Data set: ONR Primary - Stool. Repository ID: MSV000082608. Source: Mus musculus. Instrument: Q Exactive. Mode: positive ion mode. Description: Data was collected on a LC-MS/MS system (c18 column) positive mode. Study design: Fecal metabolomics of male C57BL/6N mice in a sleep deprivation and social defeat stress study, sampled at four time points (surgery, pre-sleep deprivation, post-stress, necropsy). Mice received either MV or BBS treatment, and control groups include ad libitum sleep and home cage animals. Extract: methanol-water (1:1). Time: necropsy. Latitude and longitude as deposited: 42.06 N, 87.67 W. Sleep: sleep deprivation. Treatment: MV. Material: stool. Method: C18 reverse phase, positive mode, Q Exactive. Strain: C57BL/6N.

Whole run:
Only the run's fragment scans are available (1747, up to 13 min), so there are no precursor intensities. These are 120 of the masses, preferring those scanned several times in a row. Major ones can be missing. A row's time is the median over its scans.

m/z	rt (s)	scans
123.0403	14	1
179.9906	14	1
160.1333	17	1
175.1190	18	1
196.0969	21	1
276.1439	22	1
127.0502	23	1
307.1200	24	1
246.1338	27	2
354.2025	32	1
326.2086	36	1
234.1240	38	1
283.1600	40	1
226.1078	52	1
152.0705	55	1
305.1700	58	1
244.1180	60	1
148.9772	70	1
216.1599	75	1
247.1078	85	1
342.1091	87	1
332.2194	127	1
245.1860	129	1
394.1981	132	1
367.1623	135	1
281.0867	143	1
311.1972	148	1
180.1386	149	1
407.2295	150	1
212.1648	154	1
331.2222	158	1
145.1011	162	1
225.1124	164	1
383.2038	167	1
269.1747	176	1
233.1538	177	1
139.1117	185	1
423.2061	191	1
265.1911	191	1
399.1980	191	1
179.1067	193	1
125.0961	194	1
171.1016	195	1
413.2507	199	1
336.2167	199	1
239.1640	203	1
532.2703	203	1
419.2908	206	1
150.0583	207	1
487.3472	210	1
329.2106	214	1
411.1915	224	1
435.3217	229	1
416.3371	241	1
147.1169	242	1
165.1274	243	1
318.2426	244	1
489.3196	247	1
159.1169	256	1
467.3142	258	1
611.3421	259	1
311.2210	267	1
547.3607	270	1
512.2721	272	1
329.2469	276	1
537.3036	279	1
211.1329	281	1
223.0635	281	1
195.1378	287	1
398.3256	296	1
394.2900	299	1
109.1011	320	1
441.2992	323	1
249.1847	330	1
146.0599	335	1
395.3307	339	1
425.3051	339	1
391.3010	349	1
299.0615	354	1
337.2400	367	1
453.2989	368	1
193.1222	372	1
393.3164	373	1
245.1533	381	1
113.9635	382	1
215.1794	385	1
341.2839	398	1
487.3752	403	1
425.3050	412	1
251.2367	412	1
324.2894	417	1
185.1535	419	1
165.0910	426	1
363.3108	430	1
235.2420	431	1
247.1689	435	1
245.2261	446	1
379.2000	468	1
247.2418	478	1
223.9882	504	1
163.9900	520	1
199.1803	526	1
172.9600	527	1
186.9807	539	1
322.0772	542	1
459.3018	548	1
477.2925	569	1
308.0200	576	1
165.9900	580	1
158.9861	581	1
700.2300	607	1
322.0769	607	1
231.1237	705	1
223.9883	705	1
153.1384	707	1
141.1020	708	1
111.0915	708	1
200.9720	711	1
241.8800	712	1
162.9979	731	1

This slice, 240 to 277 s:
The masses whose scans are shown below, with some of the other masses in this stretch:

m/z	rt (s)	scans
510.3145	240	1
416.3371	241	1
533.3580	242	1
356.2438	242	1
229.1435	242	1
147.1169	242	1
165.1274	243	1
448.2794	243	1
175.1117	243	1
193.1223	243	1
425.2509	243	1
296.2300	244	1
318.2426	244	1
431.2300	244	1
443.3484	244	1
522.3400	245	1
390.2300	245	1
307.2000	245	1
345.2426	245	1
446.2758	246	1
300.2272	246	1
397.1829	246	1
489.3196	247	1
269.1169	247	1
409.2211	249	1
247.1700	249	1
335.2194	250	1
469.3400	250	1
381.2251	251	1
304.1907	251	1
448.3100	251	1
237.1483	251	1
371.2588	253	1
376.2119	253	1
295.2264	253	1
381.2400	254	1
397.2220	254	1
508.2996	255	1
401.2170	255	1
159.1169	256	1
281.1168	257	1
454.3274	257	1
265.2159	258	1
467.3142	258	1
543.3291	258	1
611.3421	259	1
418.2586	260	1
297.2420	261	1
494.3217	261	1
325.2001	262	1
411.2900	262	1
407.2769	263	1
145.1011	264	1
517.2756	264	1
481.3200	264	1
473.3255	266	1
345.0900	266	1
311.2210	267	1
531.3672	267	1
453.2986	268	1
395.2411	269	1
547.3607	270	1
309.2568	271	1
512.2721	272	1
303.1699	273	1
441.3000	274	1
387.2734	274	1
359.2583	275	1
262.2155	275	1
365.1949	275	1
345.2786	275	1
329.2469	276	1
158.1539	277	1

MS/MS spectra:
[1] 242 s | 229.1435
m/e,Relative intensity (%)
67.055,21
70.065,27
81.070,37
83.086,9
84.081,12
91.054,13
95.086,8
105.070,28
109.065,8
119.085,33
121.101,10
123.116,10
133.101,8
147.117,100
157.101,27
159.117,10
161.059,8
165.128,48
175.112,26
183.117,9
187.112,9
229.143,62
Precursor loses 3 H2O to 175.112, CH2O2 + H2O to 165.128. Low-mass fragments fit 165.128 C11H17O+, 123.116 C9H15+, 121.101 C9H13+, 95.086 C7H11+, 84.081 C5H10N+, 83.086 C6H11+, 81.070 C6H9+, 70.065 C4H8N+, 67.055 C5H7+. Commonly read as 70.065 (proline immonium), though other structures fit.

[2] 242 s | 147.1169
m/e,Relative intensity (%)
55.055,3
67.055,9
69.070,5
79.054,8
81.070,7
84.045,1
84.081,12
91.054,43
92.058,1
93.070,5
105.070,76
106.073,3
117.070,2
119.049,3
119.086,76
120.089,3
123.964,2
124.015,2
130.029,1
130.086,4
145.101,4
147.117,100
Precursor loses C2H4 to 119.086, C3H6 to 105.070, C4H8 to 91.054, C5H8 to 79.054. Low-mass fragments fit 119.086 C9H11+, 105.070 C8H9+, 93.070 C7H9+, 91.054 C7H7+, 81.070 C6H9+, 79.054 C6H7+, 69.070 C5H9+, 67.055 C5H7+. Commonly read as 91.054 (benzyl or tropylium), though other structures fit.

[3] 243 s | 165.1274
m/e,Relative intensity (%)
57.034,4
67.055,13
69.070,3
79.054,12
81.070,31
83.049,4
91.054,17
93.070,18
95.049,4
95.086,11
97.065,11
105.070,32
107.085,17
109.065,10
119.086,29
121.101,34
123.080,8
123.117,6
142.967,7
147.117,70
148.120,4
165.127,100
The ion is C11H17O+. May be an in-source fragment.
Assigned peaks:
  57.034 C3H5O+
  67.055 C5H7+ (loss of C6H10O)
  69.070 C5H9+ (loss of C6H8O)
  79.054 C6H7+ (loss of C5H10O)
  81.070 C6H9+ (loss of C5H8O)
  83.049 C5H7O+ (loss of C6H10)
  91.054 C7H7+ (loss of C4H10O)
  93.070 C7H9+ (loss of C4H8O)
  95.049 C6H7O+ (loss of C5H10)
  95.086 C7H11+ (loss of C4H6O)
  97.065 C6H9O+ (loss of C5H8)
  105.070 C8H9+ (loss of C3H8O)
  107.085 C8H11+ (loss of C3H6O)
  109.065 C7H9O+ (loss of C4H8)
  119.086 C9H11+ (loss of C2H6O)
  121.101 C9H13+ (loss of C2H4O)
  123.080 C8H11O+ (loss of C3H6)
  123.117 C9H15+ (loss of C2H2O)
  147.117 C11H15+ (loss of H2O)
  165.127 C11H17O+ precursor

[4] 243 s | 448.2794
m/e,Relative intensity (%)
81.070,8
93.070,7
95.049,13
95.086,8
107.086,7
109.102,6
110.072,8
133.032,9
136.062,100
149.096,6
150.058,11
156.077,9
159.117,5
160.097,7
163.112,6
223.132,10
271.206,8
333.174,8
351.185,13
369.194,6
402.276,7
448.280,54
Low-mass fragments fit 163.112 C11H15O+, 160.097 C7H14NO3+, 159.117 C12H15+, 149.096 C10H13O+, 136.062 C5H6N5+, 109.102 C8H13+, 107.086 C8H11+, 95.086 C7H11+, 95.049 C6H7O+, 93.070 C7H9+, 81.070 C6H9+. Commonly read as 136.062 (protonated adenine), though other structures fit.

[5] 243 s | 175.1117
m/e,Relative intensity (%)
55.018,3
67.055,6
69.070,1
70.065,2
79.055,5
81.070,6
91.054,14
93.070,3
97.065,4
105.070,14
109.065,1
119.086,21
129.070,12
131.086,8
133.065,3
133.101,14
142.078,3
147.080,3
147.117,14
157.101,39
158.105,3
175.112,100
The ion is C12H15O+. May be an in-source fragment.
Assigned peaks:
  55.018 C3H3O+
  67.055 C5H7+
  79.055 C6H7+ (loss of C6H8O)
  81.070 C6H9+ (loss of C6H6O)
  91.054 C7H7+ (loss of C5H8O)
  93.070 C7H9+ (loss of C5H6O)
  97.065 C6H9O+ (loss of C6H6)
  105.070 C8H9+ (loss of C4H6O)
  119.086 C9H11+ (loss of C3H4O)
  129.070 C10H9+ (loss of C2H6O)
  131.086 C10H11+ (loss of C2H4O)
  133.065 C9H9O+ (loss of C3H6)
  133.101 C10H13+ (loss of C2H2O)
  147.080 C10H11O+ (loss of C2H4)
  147.117 C11H15+ (loss of CO)
  157.101 C12H13+ (loss of H2O)
  175.112 C12H15O+ precursor

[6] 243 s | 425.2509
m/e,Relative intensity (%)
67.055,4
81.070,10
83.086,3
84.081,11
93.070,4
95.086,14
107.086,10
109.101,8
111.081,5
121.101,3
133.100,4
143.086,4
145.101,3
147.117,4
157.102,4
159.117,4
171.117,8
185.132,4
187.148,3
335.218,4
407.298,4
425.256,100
Low-mass fragments fit 171.117 C13H15+, 159.117 C12H15+, 147.117 C11H15+, 145.101 C11H13+, 143.086 C11H11+, 121.101 C9H13+, 111.081 C7H11O+, 109.101 C8H13+, 107.086 C8H11+, 95.086 C7H11+, 93.070 C7H9+, 84.081 C5H10N+, 83.086 C6H11+, 81.070 C6H9+, 67.055 C5H7+. Commonly read as 84.081 (lysine or pipecolate immonium), though other structures fit.

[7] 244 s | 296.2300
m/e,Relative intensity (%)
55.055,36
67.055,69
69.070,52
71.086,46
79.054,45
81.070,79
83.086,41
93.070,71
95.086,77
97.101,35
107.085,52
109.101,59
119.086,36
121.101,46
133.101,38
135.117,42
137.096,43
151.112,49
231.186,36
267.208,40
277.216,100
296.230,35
Low-mass fragments fit 97.101 C7H13+, 95.086 C7H11+, 93.070 C7H9+, 83.086 C6H11+, 81.070 C6H9+, 79.054 C6H7+, 71.086 C5H11+, 69.070 C5H9+, 67.055 C5H7+, 55.055 C4H7+.

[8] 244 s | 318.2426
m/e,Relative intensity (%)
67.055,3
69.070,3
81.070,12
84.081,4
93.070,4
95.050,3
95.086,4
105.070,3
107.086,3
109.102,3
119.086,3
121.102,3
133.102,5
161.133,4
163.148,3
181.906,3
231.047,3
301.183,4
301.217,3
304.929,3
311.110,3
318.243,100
The ion is C20H32NO2+.
Assigned peaks:
  67.055 C5H7+
  69.070 C5H9+
  81.070 C6H9+
  93.070 C7H9+
  95.050 C6H7O+
  95.086 C7H11+
  105.070 C8H9+
  107.086 C8H11+
  109.102 C8H13+
  119.086 C9H11+
  121.102 C9H13+
  133.102 C10H13+
  161.133 C12H17+
  163.148 C12H19+
  301.217 C20H29O2+ (loss of NH3)
  318.243 C20H32NO2+ precursor

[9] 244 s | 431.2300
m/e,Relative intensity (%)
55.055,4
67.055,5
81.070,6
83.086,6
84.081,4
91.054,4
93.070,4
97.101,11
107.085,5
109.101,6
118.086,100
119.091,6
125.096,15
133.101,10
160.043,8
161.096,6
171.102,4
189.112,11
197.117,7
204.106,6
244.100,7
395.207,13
Low-mass fragments fit 133.101 C10H13+, 125.096 C8H13O+, 118.086 C5H12NO2+, 109.101 C8H13+, 97.101 C7H13+, 83.086 C6H11+, 81.070 C6H9+, 67.055 C5H7+.

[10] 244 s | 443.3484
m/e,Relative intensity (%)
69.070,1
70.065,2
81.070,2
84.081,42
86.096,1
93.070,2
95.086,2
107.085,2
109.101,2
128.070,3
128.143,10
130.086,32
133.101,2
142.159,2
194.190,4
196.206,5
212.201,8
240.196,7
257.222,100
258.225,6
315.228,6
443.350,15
Best ion formula, uncertain: C24H47N2O5+. A better scan would help confirm this.
Assigned peaks:
  84.081 C5H10N+
  128.143 C8H18N+
  130.086 C6H12NO2+
  194.190 C13H24N+
  196.206 C13H26N+
  212.201 C13H26NO+
  240.196 C14H26NO2+
  257.222 C14H29N2O2+
  315.228 C16H31N2O4+
  443.350 C24H47N2O5+ precursor

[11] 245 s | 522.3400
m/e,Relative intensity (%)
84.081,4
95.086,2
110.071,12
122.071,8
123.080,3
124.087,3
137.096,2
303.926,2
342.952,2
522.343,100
Low-mass fragments fit 137.096 C9H13O+, 124.087 C6H10N3+, 122.071 C6H8N3+, 110.071 C5H8N3+, 95.086 C7H11+, 84.081 C5H10N+. Commonly read as 110.071 (histidine immonium), 84.081 (lysine or pipecolate immonium), though other structures fit.

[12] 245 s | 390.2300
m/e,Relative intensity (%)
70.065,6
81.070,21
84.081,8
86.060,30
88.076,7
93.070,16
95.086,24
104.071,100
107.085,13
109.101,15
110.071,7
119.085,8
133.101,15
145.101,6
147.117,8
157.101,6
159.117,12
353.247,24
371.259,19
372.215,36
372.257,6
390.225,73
Low-mass fragments fit 159.117 C12H15+, 157.101 C12H13+, 147.117 C11H15+, 145.101 C11H13+, 133.101 C10H13+, 119.085 C9H11+, 110.071 C5H8N3+, 109.101 C8H13+, 107.085 C8H11+, 104.071 C4H10NO2+, 95.086 C7H11+, 93.070 C7H9+, 88.076 C4H10NO+, 86.060 C4H8NO+, 84.081 C5H10N+, 81.070 C6H9+, 70.065 C4H8N+.

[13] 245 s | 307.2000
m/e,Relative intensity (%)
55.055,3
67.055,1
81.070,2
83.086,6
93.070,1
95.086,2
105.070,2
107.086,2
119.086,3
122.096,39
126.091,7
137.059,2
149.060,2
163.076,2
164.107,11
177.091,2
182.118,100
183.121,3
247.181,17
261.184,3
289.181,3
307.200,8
Best ion formula, uncertain: C17H27N2O3+.
Assigned peaks:
  83.086 C6H11+
  122.096 C8H12N+
  126.091 C7H12NO+
  164.107 C10H14NO+
  182.118 C10H16NO2+
  247.181 C15H23N2O+ (loss of C2H4O2)
  307.200 C17H27N2O3+ precursor

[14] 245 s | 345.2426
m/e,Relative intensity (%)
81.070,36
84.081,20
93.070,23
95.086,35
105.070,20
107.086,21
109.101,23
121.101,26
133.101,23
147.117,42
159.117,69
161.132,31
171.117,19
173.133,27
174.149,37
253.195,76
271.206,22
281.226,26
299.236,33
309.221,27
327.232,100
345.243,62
Precursor loses H2O to 327.232, 2 H2O to 309.221, CH2O2 to 299.236, CH2O2 + H2O to 281.226. Low-mass fragments fit 173.133 C13H17+, 171.117 C13H15+, 161.132 C12H17+, 159.117 C12H15+, 147.117 C11H15+, 133.101 C10H13+, 121.101 C9H13+, 109.101 C8H13+, 107.086 C8H11+, 105.070 C8H9+, 95.086 C7H11+, 93.070 C7H9+, 84.081 C5H10N+, 81.070 C6H9+. Commonly read as 84.081 (lysine or pipecolate immonium), though other structures fit.

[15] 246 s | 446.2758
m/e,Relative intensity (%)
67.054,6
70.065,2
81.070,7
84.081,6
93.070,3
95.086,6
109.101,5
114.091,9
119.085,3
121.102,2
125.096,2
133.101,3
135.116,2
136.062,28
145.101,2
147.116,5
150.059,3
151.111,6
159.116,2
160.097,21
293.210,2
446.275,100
Best ion formula, uncertain: C23H36N5O4+. This ion alone may not settle the call.
Assigned peaks:
  67.054 C5H7+
  70.065 C4H8N+
  81.070 C6H9+
  84.081 C5H10N+
  93.070 C7H9+
  95.086 C7H11+
  109.101 C8H13+
  114.091 C6H12NO+
  119.085 C9H11+
  121.102 C9H13+
  125.096 C8H13O+
  133.101 C10H13+
  135.116 C10H15+
  136.062 C5H6N5+
  145.101 C11H13+
  147.116 C11H15+
  151.111 C10H15O+
  159.116 C12H15+
  160.097 C7H14NO3+
  293.210 C18H29O3+
  446.275 C23H36N5O4+ precursor

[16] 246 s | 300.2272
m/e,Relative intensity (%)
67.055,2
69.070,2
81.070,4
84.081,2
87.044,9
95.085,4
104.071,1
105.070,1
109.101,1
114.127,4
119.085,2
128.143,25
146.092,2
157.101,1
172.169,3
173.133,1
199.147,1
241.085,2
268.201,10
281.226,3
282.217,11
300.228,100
Tentative formulas, best first: C15H30N3O3+ 0.90. The first would be C15H29N3O3 as [M+H]+. If C15H30N3O3+: assigned product ions: 282.217 C15H28N3O2+, 268.201 C14H26N3O2+, 173.133 C13H17+, 172.169 C10H22NO+, 157.101 C12H13+, 146.092 C5H12N3O2+, 128.143 C8H18N+, 119.085 C9H11+, 114.127 C7H16N+, 109.101 C8H13+, 105.070 C8H9+, 104.071 C4H10NO2+, 95.085 C7H11+, 87.044 C4H7O2+, 84.081 C5H10N+, 81.070 C6H9+, 69.070 C5H9+, 67.055 C5H7+. Precursor loses H2O to 282.217, CH4O to 268.201.

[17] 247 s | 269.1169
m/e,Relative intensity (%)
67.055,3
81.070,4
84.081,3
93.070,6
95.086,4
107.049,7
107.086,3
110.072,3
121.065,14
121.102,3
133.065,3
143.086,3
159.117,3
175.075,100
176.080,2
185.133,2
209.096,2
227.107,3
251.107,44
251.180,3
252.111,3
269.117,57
The ion is C17H17O3+.
Assigned peaks:
  93.070 C7H9+
  107.049 C7H7O+
  121.065 C8H9O+
  175.075 C11H11O2+ (loss of C6H6O)
  251.107 C17H15O2+ (loss of H2O)
  269.117 C17H17O3+ precursor

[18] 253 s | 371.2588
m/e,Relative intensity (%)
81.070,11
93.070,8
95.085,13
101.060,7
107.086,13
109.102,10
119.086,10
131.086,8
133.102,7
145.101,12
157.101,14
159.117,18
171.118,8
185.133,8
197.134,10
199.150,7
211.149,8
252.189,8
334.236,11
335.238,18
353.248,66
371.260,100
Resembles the [M+H-H2O]+ spectrum of ChenoDeoxyCholic acid (CC(CCC(=O)O)C1CCC2C3C(O)CC4CC(O)CCC4(C)C3CCC12C, m/z 375.2894); the precursor differs by -H4. That gives C24H35O3+. The scaffold is a hypothesis.
Assigned peaks:
  81.070 C6H9+
  93.070 C7H9+
  95.085 C7H11+
  101.060 C5H9O2+
  107.086 C8H11+
  109.102 C8H13+
  119.086 C9H11+
  131.086 C10H11+
  133.102 C10H13+
  145.101 C11H13+
  157.101 C12H13+
  159.117 C12H15+
  171.118 C13H15+
  185.133 C14H17+
  211.149 C16H19+
  335.238 C24H31O+ (loss of 2 H2O)
  353.248 C24H33O2+ (loss of H2O)
  371.260 C24H35O3+ precursor

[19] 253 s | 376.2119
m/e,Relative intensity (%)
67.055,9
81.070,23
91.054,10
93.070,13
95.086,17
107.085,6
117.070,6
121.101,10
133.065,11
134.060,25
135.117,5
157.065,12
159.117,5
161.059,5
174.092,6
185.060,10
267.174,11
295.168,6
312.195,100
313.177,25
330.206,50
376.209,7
Best ion formula, uncertain: C21H30NO5+.
Assigned peaks:
  67.055 C5H7+
  81.070 C6H9+
  91.054 C7H7+
  93.070 C7H9+
  95.086 C7H11+
  107.085 C8H11+
  117.070 C9H9+
  121.101 C9H13+
  133.065 C9H9O+
  134.060 C8H8NO+
  135.117 C10H15+
  157.065 C11H9O+
  159.117 C12H15+
  161.059 C10H9O2+
  174.092 C11H12NO+
  185.060 C12H9O2+
  267.174 C19H23O+
  295.168 C20H23O2+
  312.195 C20H26NO2+ (loss of CH2O2 + H2O)
  330.206 C20H28NO3+ (loss of CH2O2)
  376.209 C21H30NO5+ precursor

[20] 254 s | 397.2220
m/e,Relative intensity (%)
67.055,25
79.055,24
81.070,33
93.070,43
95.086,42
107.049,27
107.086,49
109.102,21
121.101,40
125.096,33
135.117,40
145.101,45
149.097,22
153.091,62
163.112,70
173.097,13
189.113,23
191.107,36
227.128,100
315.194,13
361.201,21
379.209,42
Level 4: C21H32O7 | [M+H]+.
Assigned peaks:
  67.055 C5H7+
  79.055 C6H7+
  81.070 C6H9+
  93.070 C7H9+
  95.086 C7H11+
  107.049 C7H7O+
  107.086 C8H11+
  109.102 C8H13+
  121.101 C9H13+
  125.096 C8H13O+
  135.117 C10H15+
  145.101 C11H13+
  149.097 C10H13O+
  153.091 C9H13O2+
  163.112 C11H15O+
  173.097 C12H13O+
  189.113 C9H17O4+
  191.107 C12H15O2+
  227.128 C12H19O4+
  315.194 C20H27O3+
  361.201 C21H29O5+ (loss of 2 H2O)

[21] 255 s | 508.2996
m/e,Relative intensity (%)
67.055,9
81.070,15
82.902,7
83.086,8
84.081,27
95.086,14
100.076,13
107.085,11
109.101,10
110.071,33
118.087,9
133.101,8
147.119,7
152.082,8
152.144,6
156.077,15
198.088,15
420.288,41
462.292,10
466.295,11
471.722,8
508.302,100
Tentative formulas, best first: C26H42N3O7+ 0.21. Low-mass fragments fit 156.077 C6H10N3O2+, 152.144 C10H18N+, 133.101 C10H13+, 118.087 C5H12NO2+, 110.071 C5H8N3+, 109.101 C8H13+, 107.085 C8H11+, 100.076 C5H10NO+, 95.086 C7H11+, 84.081 C5H10N+, 83.086 C6H11+, 81.070 C6H9+, 67.055 C5H7+. Commonly read as 110.071 (histidine immonium), 84.081 (lysine or pipecolate immonium), though other structures fit.

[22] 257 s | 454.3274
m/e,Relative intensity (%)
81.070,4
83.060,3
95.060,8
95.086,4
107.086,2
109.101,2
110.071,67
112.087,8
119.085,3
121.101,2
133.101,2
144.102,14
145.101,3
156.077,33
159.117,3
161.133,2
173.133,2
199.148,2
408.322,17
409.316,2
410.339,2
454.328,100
Level 4: C24H43N3O5 | [M+H]+.
Assigned peaks:
  81.070 C6H9+
  83.060 C4H7N2+
  95.060 C5H7N2+
  95.086 C7H11+
  110.071 C5H8N3+
  112.087 C5H10N3+
  119.085 C9H11+
  144.102 C7H14NO2+
  145.101 C11H13+
  156.077 C6H10N3O2+
  159.117 C12H15+
  408.322 C23H42N3O3+ (loss of CH2O2)
  454.328 C24H44N3O5+ precursor

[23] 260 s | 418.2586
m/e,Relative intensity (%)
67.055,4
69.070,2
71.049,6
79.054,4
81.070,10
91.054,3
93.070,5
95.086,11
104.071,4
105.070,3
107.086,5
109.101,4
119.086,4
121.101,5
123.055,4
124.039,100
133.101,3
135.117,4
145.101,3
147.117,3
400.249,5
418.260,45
Level 4: C24H35NO5 | [M+H]+.
Assigned peaks:
  67.055 C5H7+
  71.049 C4H7O+
  81.070 C6H9+
  93.070 C7H9+
  95.086 C7H11+
  104.071 C4H10NO2+
  107.086 C8H11+
  119.086 C9H11+
  121.101 C9H13+
  124.039 C6H6NO2+
  400.249 C24H34NO4+ (loss of H2O)
  418.260 C24H36NO5+ precursor

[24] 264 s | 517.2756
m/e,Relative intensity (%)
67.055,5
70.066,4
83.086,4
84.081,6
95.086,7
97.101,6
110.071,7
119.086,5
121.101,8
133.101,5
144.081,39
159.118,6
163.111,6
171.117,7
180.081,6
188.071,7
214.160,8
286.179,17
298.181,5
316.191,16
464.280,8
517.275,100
Low-mass fragments fit 171.117 C13H15+, 144.081 C10H10N+, 133.101 C10H13+, 121.101 C9H13+, 119.086 C9H11+, 110.071 C5H8N3+, 97.101 C7H13+, 95.086 C7H11+, 84.081 C5H10N+, 83.086 C6H11+, 70.066 C4H8N+, 67.055 C5H7+. Commonly read as 110.071 (histidine immonium), though other structures fit.

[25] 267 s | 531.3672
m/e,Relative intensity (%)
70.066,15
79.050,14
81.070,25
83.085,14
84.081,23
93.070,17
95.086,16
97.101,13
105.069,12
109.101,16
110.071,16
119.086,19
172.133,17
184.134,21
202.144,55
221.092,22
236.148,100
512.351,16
Low-mass fragments fit 119.086 C9H11+, 110.071 C5H8N3+, 109.101 C8H13+, 105.069 C8H9+, 97.101 C7H13+, 95.086 C7H11+, 93.070 C7H9+, 84.081 C5H10N+, 83.085 C6H11+, 81.070 C6H9+, 70.066 C4H8N+. Commonly read as 110.071 (histidine immonium), 84.081 (lysine or pipecolate immonium), though other structures fit.

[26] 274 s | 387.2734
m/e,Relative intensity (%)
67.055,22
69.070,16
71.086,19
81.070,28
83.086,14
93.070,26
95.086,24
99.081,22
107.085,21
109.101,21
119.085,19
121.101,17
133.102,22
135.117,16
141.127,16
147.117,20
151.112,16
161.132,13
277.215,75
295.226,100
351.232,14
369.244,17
Likely formula C21H38O6 ([M+H]+, ion C21H39O6+).
Assigned peaks:
  67.055 C5H7+
  69.070 C5H9+
  71.086 C5H11+
  81.070 C6H9+
  83.086 C6H11+
  93.070 C7H9+
  95.086 C7H11+
  99.081 C6H11O+
  107.085 C8H11+
  109.101 C8H13+
  119.085 C9H11+
  121.101 C9H13+
  133.102 C10H13+
  135.117 C10H15+
  141.127 C9H17O+
  147.117 C11H15+
  151.112 C10H15O+
  161.132 C12H17+
  277.215 C18H29O2+
  295.226 C18H31O3+ (loss of C3H8O3)

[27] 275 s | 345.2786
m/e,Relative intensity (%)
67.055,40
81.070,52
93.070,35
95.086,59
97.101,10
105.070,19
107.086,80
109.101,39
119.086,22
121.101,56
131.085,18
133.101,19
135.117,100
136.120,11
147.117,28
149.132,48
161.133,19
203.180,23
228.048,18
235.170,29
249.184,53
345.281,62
The ion is C23H37O2+.
Structure candidates, most likely first:
  CC(CCC(=O)O)C1CCC2C1CCC1C2CCC2CC(O)CCC21C as [M+H-H2O]+: 0.13
  CC(CCC(=O)O)C1CCC2C3CCC4CC(O)CCC4C3CCC12C as [M+H-H2O]+: 0.09
  Cardanolide, CC12CCCCC1CCC1C2CCC2(C)C(C3COC(=O)C3)CCC12 as [M+H]+: 0.03
  other: 0.75
Assigned peaks:
  67.055 C5H7+
  81.070 C6H9+
  93.070 C7H9+
  95.086 C7H11+
  97.101 C7H13+
  105.070 C8H9+
  107.086 C8H11+
  109.101 C8H13+
  119.086 C9H11+
  121.101 C9H13+
  131.085 C10H11+
  133.101 C10H13+
  135.117 C10H15+
  147.117 C11H15+
  149.132 C11H17+
  161.133 C12H17+
  203.180 C15H23+
  235.170 C15H23O2+
  249.184 C16H25O2+ (loss of C7H12)
  345.281 C23H37O2+ precursor

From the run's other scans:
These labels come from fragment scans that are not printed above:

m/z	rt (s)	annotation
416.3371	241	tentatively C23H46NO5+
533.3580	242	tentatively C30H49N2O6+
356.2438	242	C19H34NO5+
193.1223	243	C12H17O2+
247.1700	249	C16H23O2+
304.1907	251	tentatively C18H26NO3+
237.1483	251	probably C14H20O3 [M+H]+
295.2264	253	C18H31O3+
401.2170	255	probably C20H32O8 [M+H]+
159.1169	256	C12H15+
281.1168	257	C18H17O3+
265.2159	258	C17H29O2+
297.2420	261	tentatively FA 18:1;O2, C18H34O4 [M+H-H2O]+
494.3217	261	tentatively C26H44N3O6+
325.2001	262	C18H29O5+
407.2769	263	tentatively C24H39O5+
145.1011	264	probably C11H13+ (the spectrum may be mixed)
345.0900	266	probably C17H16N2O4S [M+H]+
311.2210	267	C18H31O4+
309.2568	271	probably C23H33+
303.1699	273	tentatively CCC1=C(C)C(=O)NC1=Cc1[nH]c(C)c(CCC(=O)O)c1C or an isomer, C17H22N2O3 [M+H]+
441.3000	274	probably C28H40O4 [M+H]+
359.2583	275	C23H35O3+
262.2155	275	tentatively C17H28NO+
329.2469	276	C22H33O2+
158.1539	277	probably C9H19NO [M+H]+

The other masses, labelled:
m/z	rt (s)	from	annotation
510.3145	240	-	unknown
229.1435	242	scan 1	unknown
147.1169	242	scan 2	unknown
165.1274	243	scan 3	C11H17O+
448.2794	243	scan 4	unknown
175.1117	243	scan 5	C12H15O+
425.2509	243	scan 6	unknown
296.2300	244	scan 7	unknown
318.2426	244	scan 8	C20H32NO2+
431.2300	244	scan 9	unknown
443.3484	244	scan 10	tentatively C24H47N2O5+
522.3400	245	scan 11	unknown
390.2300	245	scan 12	unknown
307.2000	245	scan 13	tentatively C17H27N2O3+
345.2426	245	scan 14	unknown
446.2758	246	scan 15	tentatively C23H36N5O4+
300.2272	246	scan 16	unknown
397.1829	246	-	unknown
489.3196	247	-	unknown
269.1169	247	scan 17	C17H17O3+
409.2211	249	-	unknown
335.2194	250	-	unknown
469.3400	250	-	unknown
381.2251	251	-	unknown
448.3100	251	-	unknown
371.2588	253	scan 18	C24H35O3+
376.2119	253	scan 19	tentatively C21H30NO5+
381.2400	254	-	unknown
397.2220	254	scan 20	probably C21H32O7 [M+H]+
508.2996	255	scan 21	unknown
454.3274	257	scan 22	probably C24H43N3O5 [M+H]+
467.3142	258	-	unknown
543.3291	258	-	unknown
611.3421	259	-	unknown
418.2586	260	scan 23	probably C24H35NO5 [M+H]+
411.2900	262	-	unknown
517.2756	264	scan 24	unknown
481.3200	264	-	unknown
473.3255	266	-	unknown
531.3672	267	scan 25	unknown
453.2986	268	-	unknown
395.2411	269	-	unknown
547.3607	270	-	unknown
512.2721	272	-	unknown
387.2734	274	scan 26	probably C21H38O6 [M+H]+
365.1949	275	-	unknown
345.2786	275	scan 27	C23H37O2+